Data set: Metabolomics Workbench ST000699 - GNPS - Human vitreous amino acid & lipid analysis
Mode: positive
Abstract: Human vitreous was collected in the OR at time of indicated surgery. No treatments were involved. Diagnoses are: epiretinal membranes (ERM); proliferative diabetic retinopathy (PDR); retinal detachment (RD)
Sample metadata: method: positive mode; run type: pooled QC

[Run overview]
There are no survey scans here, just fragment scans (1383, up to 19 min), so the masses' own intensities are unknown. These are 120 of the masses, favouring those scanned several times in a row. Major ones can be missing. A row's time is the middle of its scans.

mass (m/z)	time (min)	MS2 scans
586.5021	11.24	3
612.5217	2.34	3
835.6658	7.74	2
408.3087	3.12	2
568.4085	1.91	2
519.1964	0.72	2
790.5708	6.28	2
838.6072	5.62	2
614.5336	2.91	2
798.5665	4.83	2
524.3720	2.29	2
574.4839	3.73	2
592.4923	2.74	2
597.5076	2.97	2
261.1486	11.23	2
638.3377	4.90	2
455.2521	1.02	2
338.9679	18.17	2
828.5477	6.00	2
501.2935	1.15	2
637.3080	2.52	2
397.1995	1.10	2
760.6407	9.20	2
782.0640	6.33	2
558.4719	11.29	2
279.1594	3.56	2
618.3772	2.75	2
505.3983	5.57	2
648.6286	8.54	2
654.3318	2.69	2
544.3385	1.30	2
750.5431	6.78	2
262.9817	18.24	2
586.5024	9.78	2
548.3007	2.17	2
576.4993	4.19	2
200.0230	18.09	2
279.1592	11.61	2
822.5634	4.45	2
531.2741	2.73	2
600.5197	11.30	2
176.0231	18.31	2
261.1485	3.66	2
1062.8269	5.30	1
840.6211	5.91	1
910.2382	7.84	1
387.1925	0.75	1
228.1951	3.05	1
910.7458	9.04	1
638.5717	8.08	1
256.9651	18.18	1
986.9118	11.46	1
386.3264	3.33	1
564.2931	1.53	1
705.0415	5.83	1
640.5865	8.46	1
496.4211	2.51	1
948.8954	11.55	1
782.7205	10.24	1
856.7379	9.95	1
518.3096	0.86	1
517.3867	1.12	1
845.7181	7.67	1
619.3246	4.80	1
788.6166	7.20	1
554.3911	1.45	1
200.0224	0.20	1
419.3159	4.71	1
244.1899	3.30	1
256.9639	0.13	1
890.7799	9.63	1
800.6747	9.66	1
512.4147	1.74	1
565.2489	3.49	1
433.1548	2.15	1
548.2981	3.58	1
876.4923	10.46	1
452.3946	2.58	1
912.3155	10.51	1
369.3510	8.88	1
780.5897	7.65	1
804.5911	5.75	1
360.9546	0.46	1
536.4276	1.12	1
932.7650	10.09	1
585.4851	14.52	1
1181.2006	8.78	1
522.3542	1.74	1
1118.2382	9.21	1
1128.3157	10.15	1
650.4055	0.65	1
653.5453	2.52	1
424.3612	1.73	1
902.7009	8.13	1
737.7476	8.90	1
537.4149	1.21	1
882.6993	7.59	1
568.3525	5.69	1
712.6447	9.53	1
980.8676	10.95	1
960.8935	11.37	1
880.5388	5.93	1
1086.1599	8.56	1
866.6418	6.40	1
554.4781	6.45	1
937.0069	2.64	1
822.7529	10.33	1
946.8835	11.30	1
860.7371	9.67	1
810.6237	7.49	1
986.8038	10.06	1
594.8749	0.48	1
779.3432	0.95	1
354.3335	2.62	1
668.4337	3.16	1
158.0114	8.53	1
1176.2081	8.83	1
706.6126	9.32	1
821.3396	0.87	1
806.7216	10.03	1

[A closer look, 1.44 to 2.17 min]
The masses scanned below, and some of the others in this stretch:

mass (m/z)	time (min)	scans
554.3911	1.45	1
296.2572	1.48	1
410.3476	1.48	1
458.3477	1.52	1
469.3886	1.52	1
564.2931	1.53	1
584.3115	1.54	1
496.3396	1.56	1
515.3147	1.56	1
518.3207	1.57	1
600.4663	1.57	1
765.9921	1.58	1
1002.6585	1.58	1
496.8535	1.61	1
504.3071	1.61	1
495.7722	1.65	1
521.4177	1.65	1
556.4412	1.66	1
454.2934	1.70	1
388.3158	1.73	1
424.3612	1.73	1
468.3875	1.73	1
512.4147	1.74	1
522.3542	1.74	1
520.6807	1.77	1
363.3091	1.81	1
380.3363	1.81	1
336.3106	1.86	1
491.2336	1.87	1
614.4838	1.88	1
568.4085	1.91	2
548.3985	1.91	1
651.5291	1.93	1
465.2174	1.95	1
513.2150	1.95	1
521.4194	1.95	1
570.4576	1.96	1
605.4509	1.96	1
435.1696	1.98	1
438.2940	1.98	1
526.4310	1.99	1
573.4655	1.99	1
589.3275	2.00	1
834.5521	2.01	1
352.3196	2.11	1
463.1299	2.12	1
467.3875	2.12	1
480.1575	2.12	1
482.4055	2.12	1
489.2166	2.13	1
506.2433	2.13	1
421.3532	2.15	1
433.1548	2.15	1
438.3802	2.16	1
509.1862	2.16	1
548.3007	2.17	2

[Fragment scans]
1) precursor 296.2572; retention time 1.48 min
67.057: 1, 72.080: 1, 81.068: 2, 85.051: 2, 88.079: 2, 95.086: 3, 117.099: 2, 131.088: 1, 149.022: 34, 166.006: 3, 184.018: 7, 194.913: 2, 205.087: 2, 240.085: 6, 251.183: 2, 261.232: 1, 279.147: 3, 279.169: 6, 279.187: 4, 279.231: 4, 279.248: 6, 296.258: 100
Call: Best ion formula, uncertain: C18H34NO2+. This spectrum alone may not be enough to confirm it.

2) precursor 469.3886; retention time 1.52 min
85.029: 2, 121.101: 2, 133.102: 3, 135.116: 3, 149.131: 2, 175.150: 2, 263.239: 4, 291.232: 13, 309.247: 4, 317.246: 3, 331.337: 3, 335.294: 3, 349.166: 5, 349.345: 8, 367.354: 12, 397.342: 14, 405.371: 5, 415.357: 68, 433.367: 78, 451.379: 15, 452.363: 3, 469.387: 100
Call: Likely formula C28H52O5 ([M+H]+, ion C28H53O5+). Confidence 0.86.
Peak assignments: m/z 469.387 C28H53O5+ (precursor); m/z 451.379 C28H51O4+ (loss of H2O); m/z 433.367 C28H49O3+ (loss of 2 H2O); m/z 415.357 C28H47O2+ (loss of 3 H2O); m/z 405.371 C27H49O2+ (loss of CH2O2 + H2O); m/z 349.345 C24H45O+; m/z 335.294 C22H39O2+; m/z 331.337 C24H43+

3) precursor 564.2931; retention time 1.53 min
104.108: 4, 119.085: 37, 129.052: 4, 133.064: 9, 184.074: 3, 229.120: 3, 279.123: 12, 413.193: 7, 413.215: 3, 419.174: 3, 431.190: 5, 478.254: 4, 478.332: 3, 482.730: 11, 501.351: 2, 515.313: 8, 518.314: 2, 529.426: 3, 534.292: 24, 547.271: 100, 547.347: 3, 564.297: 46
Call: Best ion formula, uncertain: C33H42NO7+. Confidence 0.57.
Peak assignments: m/z 564.297 C33H42NO7+ (precursor); m/z 547.271 C33H39O7+ (loss of NH3); m/z 279.123 C15H19O5+; m/z 133.064 C9H9O+; m/z 119.085 C9H11+

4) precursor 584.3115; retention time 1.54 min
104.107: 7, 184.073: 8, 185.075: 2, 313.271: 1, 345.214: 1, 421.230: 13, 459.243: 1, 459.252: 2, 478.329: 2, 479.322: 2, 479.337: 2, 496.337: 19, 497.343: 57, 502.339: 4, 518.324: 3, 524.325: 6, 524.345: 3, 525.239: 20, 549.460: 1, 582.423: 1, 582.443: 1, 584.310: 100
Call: Mass differences fit C3H9N to 525.239. Fragments with one fitting formula: 104.107 C5H14NO+.

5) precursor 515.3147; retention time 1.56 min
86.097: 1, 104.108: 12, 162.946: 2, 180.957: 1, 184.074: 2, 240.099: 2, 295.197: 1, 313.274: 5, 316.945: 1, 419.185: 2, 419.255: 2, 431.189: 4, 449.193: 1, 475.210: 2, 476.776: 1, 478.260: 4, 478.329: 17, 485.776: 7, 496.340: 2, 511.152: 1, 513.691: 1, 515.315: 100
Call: Fragments with one fitting formula: 104.108 C5H14NO+, 86.097 C5H12N+. Often a marker: 104.108 (choline); isomers are possible.

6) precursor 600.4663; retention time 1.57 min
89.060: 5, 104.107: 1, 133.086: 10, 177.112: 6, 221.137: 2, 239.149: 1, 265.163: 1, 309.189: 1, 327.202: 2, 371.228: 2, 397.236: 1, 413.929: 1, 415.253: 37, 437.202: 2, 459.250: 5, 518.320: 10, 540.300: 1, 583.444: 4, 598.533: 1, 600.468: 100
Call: Tentatively Polidocanol, CCCCCCCCCCCCOCCOCCOCCOCCOCCOCCOCCOCCOCCO or a related isomer (C30H62O10, [M+NH4]+). Confidence 0.66. Class: Organooxygen compounds.
Peak assignments: m/z 600.468 C30H66NO10+ (precursor); m/z 583.444 C30H63O10+ (loss of NH3); m/z 415.253 C18H39O10+; m/z 371.228 C16H35O9+; m/z 327.202 C14H31O8+; m/z 221.137 C10H21O5+; m/z 177.112 C8H17O4+; m/z 133.086 C6H13O3+; m/z 89.060 C4H9O2+

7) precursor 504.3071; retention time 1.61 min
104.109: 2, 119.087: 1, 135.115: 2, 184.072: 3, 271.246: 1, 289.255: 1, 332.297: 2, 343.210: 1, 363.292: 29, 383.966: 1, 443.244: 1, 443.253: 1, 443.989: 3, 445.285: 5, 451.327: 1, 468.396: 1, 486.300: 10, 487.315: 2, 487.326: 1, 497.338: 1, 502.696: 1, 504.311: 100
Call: Best ion formula, uncertain: C25H47NO7P+. A better scan would help confirm this. Confidence 0.72.
Peak assignments: m/z 504.311 C25H47NO7P+ (precursor); m/z 486.300 C25H45NO6P+ (loss of H2O); m/z 363.292 C23H39O3+; m/z 332.297 C22H38NO+; m/z 289.255 C20H33O+

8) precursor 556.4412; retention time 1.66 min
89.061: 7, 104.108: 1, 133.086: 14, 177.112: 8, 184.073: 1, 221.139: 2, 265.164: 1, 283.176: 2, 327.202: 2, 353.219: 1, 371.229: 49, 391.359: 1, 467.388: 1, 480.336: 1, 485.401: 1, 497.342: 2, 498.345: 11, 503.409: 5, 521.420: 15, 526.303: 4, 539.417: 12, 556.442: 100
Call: Tentatively Octaethylene glycol monododecyl ether, CCCCCCCCCCCCOCCOCCOCCOCCOCCOCCOCCOCCO or a related isomer (C28H58O9, [M+NH4]+). Confidence 0.60. Class: Organooxygen compounds.
Peak assignments: m/z 556.442 C28H62NO9+ (precursor); m/z 539.417 C28H59O9+ (loss of NH3); m/z 371.229 C16H35O9+; m/z 327.202 C14H31O8+; m/z 221.139 C10H21O5+; m/z 177.112 C8H17O4+; m/z 133.086 C6H13O3+; m/z 89.061 C4H9O2+

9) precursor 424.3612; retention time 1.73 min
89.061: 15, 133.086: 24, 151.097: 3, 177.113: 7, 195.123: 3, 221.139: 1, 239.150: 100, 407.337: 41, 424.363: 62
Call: Likely Laureth-5, CCCCCCCCCCCCOCCOCCOCCOCCOCCO or a close isomer (C22H46O6, [M+NH4]+). Confidence 0.78.
Peak assignments: m/z 424.363 C22H50NO6+ (precursor); m/z 407.337 C22H47O6+ (loss of NH3); m/z 239.150 C10H23O6+

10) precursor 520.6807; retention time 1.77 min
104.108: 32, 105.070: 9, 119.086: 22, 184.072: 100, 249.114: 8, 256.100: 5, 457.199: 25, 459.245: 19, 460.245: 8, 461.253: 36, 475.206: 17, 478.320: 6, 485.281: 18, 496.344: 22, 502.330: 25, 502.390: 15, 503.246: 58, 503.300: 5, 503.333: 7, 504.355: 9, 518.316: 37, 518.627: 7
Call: Fragments with one fitting formula: 119.086 C9H11+, 105.070 C8H9+, 104.108 C5H14NO+. Often a marker: 104.108 (choline); isomers are possible.

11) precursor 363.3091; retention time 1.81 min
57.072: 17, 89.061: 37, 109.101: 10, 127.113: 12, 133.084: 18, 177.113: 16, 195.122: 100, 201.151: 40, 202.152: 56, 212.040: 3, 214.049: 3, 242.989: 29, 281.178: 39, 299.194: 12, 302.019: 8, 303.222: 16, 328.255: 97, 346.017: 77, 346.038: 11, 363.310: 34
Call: Likely formula C20H42O5 ([M+H]+, ion C20H43O5+). Much of the strong signal is not assigned to this ion.

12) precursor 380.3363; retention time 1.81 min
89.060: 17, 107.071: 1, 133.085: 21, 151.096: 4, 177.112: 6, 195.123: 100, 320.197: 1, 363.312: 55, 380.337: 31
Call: Elutes with scan 11, and together they fit one molecule, C20H42O5, as [M+H]+ there and [M+NH4]+ here. Likely 3,6,9,12-Tetraoxatetracosan-1-ol, CCCCCCCCCCCCOCCOCCOCCOCCO or a close isomer (C20H42O5, [M+NH4]+). Confidence 0.79. Class: Organooxygen compounds.
Peak assignments: m/z 380.337 C20H46NO5+ (precursor); m/z 363.312 C20H43O5+ (loss of NH3); m/z 195.123 C8H19O5+

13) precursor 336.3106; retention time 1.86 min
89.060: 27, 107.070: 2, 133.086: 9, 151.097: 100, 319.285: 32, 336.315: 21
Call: Likely Triethylene Glycol Monododecyl Ether, CCCCCCCCCCCCOCCOCCOCCO or a close isomer (C18H38O4, [M+NH4]+). Confidence 0.80. Class: Organooxygen compounds.
Peak assignments: m/z 336.315 C18H42NO4+ (precursor); m/z 319.285 C18H39O4+ (loss of NH3); m/z 151.097 C6H15O4+

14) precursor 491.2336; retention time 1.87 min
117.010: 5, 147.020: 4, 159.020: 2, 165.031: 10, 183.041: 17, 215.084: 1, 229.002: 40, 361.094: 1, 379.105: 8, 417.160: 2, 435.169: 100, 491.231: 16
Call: Best ion formula, uncertain: C23H41O7P2+. Confidence 0.59. Class: Benzene and substituted derivatives.
Peak assignments: m/z 491.231 C23H41O7P2+ (precursor); m/z 435.169 C19H33O7P2+ (loss of C4H8); m/z 379.105 C15H25O7P2+; m/z 229.002 C5H11O6P2+; m/z 165.031 C5H10O4P+

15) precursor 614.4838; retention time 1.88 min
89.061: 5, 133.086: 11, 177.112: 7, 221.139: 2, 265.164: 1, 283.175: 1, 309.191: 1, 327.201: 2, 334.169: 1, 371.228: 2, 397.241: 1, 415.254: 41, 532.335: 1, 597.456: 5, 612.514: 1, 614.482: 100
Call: Likely formula C31H64O10 ([M+NH4]+, ion C31H68NO10+). Confidence 0.85.
Ranked candidates for C31H64O10 [M+NH4]+: CCCCCCCCCCCCCOCCOCCOCCOCCOCCOCCOCCOCCOCCO 5%; CCCCCCCC(CCCCC)OCCOCCOCCOCCOCCOCCOCCOCCOCCO 5%; CCCCCCCCCCCC(C)OCCOCCOCCOCCOCCOCCOCCOCCOCCO (in silico) 3%; none of these 87%
Peak assignments: m/z 614.482 C31H68NO10+ (precursor); m/z 597.456 C31H65O10+ (loss of NH3); m/z 415.254 C18H39O10+; m/z 371.228 C16H35O9+; m/z 221.139 C10H21O5+; m/z 177.112 C8H17O4+; m/z 133.086 C6H13O3+

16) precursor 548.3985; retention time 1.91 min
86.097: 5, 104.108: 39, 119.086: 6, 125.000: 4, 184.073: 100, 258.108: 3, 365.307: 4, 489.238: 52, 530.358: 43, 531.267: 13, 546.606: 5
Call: Fragments with one fitting formula: 119.086 C9H11+, 104.108 C5H14NO+. Often a marker: 104.108 (choline); isomers are possible.

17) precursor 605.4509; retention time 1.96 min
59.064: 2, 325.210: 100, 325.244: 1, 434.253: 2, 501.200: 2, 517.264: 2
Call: Candidate ion formulas, none certain: C35H61N2O6+ 0.14.

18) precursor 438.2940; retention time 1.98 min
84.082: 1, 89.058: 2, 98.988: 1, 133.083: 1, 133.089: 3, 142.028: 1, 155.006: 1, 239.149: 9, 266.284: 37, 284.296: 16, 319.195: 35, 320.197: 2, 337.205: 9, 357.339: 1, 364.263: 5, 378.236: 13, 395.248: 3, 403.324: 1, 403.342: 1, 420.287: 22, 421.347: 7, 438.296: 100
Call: Candidate ion formulas, none certain: C23H40N3O5+ 0.37.

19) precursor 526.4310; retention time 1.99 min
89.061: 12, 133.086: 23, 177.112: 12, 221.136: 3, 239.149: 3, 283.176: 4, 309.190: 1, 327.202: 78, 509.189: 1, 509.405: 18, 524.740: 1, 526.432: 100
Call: Likely formula C27H56O8 ([M+NH4]+, ion C27H60NO8+). Confidence 0.92. Class: Organooxygen compounds.
Peak assignments: m/z 526.432 C27H60NO8+ (precursor); m/z 509.405 C27H57O8+ (loss of NH3); m/z 327.202 C14H31O8+; m/z 283.176 C12H27O7+

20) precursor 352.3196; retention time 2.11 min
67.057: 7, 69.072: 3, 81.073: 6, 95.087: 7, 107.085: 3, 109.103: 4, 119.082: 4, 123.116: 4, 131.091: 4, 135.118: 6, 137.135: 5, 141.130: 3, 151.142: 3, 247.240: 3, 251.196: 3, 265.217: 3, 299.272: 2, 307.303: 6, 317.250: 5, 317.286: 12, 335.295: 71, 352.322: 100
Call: Ion formula C22H42NO2+; adduct and structure open. A better scan would help confirm this. Confidence 0.94.
Peak assignments: m/z 352.322 C22H42NO2+ (precursor); m/z 335.295 C22H39O2+ (loss of NH3); m/z 317.286 C22H37O+ (loss of H2O + NH3); m/z 265.217 C17H29O2+ (loss of C5H13N)

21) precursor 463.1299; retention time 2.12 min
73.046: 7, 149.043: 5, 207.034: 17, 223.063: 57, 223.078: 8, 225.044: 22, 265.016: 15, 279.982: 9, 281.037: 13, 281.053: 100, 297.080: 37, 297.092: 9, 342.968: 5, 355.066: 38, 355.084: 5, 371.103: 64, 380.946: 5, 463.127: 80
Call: Likely siloxane background ion. Confidence 0.95.

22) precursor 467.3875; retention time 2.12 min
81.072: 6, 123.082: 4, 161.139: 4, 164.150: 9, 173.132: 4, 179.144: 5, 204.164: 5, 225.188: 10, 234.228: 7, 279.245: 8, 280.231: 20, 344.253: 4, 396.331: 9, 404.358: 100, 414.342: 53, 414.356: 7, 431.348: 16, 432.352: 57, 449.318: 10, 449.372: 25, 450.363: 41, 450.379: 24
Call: Mass differences fit NH3 to 450.363, H2O + NH3 to 432.352.

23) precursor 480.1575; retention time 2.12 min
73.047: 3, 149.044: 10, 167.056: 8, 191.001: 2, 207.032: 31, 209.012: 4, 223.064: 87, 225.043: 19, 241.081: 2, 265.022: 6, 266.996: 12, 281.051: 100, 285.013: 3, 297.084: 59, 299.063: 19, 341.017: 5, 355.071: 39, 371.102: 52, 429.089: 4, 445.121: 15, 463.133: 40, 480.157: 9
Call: Mass differences fit NH3 to 463.133, H2O + NH3 to 445.121. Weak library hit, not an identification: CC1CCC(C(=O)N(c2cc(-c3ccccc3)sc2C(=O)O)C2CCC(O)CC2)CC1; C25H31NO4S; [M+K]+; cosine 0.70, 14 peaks.

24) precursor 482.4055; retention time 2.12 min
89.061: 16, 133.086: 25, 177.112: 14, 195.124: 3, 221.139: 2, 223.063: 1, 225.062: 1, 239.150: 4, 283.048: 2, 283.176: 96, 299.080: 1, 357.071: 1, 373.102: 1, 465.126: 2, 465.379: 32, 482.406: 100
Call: Likely formula C25H52O7 ([M+NH4]+, ion C25H56NO7+). Confidence 0.94. Class: Organooxygen compounds.
Ranked candidates for C25H52O7 [M+NH4]+: CCCCCCCCCCCCCOCCOCCOCCOCCOCCOCCO 22%; CCCCCCCCCCCC(C)OCCOCCOCCOCCOCCOCCO (in silico) 10%; none of these 68%
Peak assignments: m/z 482.406 C25H56NO7+ (precursor); m/z 465.379 C25H53O7+ (loss of NH3); m/z 283.176 C12H27O7+; m/z 239.150 C10H23O6+

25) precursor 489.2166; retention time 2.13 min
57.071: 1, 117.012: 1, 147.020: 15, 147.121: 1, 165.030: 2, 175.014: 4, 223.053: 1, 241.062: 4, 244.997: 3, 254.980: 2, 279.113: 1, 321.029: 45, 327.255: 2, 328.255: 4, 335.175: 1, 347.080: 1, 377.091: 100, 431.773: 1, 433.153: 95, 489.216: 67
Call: Best ion formula, uncertain: C23H39O7P2+. Another ion of the same compound would help confirm this. Confidence 0.80.
Peak assignments: m/z 489.216 C23H39O7P2+ (precursor); m/z 433.153 C19H31O7P2+ (loss of C4H8); m/z 377.091 C15H23O7P2+; m/z 321.029 C11H15O7P2+; m/z 241.062 C11H14O4P+; m/z 147.020 C5H8O3P+

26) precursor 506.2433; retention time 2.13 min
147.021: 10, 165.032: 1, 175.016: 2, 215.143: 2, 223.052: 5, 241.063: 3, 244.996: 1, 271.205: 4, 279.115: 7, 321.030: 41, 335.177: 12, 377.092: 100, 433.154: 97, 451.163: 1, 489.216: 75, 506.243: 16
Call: Likely formula C23H38O7P2 ([M+NH4]+, ion C23H42NO7P2+). Confidence 0.81.
Ranked candidates for C23H38O7P2 [M+NH4]+: CC(C)(C)c1cc(C(C)(C)C)c(OP2OCC3(CO2)COP(=O)(O)OC3)c(C(C)(C)C)c1 (in silico) 18%; none of these 82%
Peak assignments: m/z 506.243 C23H42NO7P2+ (precursor); m/z 489.216 C23H39O7P2+ (loss of NH3); m/z 433.154 C19H31O7P2+ (loss of C4H11N); m/z 377.092 C15H23O7P2+; m/z 321.030 C11H15O7P2+; m/z 279.115 C15H20O3P+; m/z 271.205 C19H27O+; m/z 223.052 C11H12O3P+; m/z 147.021 C5H8O3P+

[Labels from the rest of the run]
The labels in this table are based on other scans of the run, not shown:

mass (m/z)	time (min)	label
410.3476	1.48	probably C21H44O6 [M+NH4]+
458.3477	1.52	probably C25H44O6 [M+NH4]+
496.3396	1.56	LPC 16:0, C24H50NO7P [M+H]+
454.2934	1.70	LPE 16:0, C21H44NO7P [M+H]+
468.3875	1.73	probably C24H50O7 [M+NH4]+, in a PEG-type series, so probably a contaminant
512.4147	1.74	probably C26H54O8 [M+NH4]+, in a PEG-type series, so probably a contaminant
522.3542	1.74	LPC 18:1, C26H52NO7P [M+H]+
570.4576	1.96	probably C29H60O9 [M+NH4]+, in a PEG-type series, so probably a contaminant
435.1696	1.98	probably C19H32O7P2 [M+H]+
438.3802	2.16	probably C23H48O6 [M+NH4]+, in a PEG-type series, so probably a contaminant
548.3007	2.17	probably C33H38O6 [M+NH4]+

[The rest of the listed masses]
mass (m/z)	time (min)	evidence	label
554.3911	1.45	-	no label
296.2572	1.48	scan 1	tentatively C18H34NO2+
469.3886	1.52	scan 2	probably C28H52O5 [M+H]+
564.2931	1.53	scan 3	tentatively C33H42NO7+
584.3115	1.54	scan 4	no label
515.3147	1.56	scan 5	no label
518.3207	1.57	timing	probably [M+Na]+ of the molecule that gives 496.3396 (LPC 16:0)
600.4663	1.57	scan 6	tentatively Polidocanol or an isomer, C30H62O10 [M+NH4]+, usually a lab contaminant
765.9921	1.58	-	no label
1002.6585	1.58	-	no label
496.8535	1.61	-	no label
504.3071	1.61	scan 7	tentatively C25H47NO7P+
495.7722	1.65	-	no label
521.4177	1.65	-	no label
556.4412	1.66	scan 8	tentatively Octaethylene glycol monododecyl ether or an isomer, C28H58O9 [M+NH4]+, usually a lab contaminant
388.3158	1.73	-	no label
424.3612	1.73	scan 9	likely Laureth-5 or an isomer, C22H46O6 [M+NH4]+, usually a lab contaminant
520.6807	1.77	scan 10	no label
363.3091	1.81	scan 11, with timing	probably [M+H]+ of the molecule that gives 380.3363 (likely 3,6,9,12-Tetraoxatetracosan-1-ol or an isomer), usually a lab contaminant
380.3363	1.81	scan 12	likely 3,6,9,12-Tetraoxatetracosan-1-ol or an isomer, C20H42O5 [M+NH4]+, usually a lab contaminant
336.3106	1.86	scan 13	likely Triethylene Glycol Monododecyl Ether or an isomer, C18H38O4 [M+NH4]+, usually a lab contaminant
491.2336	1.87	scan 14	tentatively C23H41O7P2+
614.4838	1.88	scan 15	probably C31H64O10 [M+NH4]+, in a PEG-type series, so probably a contaminant
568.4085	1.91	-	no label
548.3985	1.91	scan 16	no label
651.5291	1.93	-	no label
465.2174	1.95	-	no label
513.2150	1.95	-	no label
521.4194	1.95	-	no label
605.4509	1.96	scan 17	no label
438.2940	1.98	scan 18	no label
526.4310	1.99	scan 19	probably C27H56O8 [M+NH4]+, in a PEG-type series, so probably a contaminant
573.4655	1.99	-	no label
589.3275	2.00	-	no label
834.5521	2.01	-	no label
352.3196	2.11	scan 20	probably C22H42NO2+
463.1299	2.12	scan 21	probably a siloxane background ion
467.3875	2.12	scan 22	no label
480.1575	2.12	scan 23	no label
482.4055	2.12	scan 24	probably C25H52O7 [M+NH4]+, in a PEG-type series, so probably a contaminant
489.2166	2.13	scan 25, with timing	probably [M+H]+ of the molecule that gives 506.2433 (C23H38O7P2)
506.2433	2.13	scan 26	probably C23H38O7P2 [M+NH4]+
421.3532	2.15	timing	probably [M+H]+ of the molecule that gives 438.3802 (C23H48O6), in a PEG-type series, so probably a contaminant
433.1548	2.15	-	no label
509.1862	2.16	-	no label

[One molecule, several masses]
- At 1.56 min, 2 masses probably come from one molecule, LPC 16:0 (C24H50NO7P): 496.3396 [M+H]+ and 518.3207 [M+Na]+.
- At 1.81 min, 2 masses probably come from one molecule, likely 3,6,9,12-Tetraoxatetracosan-1-ol or an isomer (C20H42O5), usually a lab contaminant: 380.3363 [M+NH4]+ and 363.3091 [M+H]+.
- At 2.13 min, 2 masses probably come from one molecule, C23H38O7P2: 506.2433 [M+NH4]+ and 489.2166 [M+H]+.
- At 2.16 min, 2 masses probably come from one molecule, C23H48O6, in a PEG-type series, so probably a contaminant: 438.3802 [M+NH4]+ and 421.3532 [M+H]+.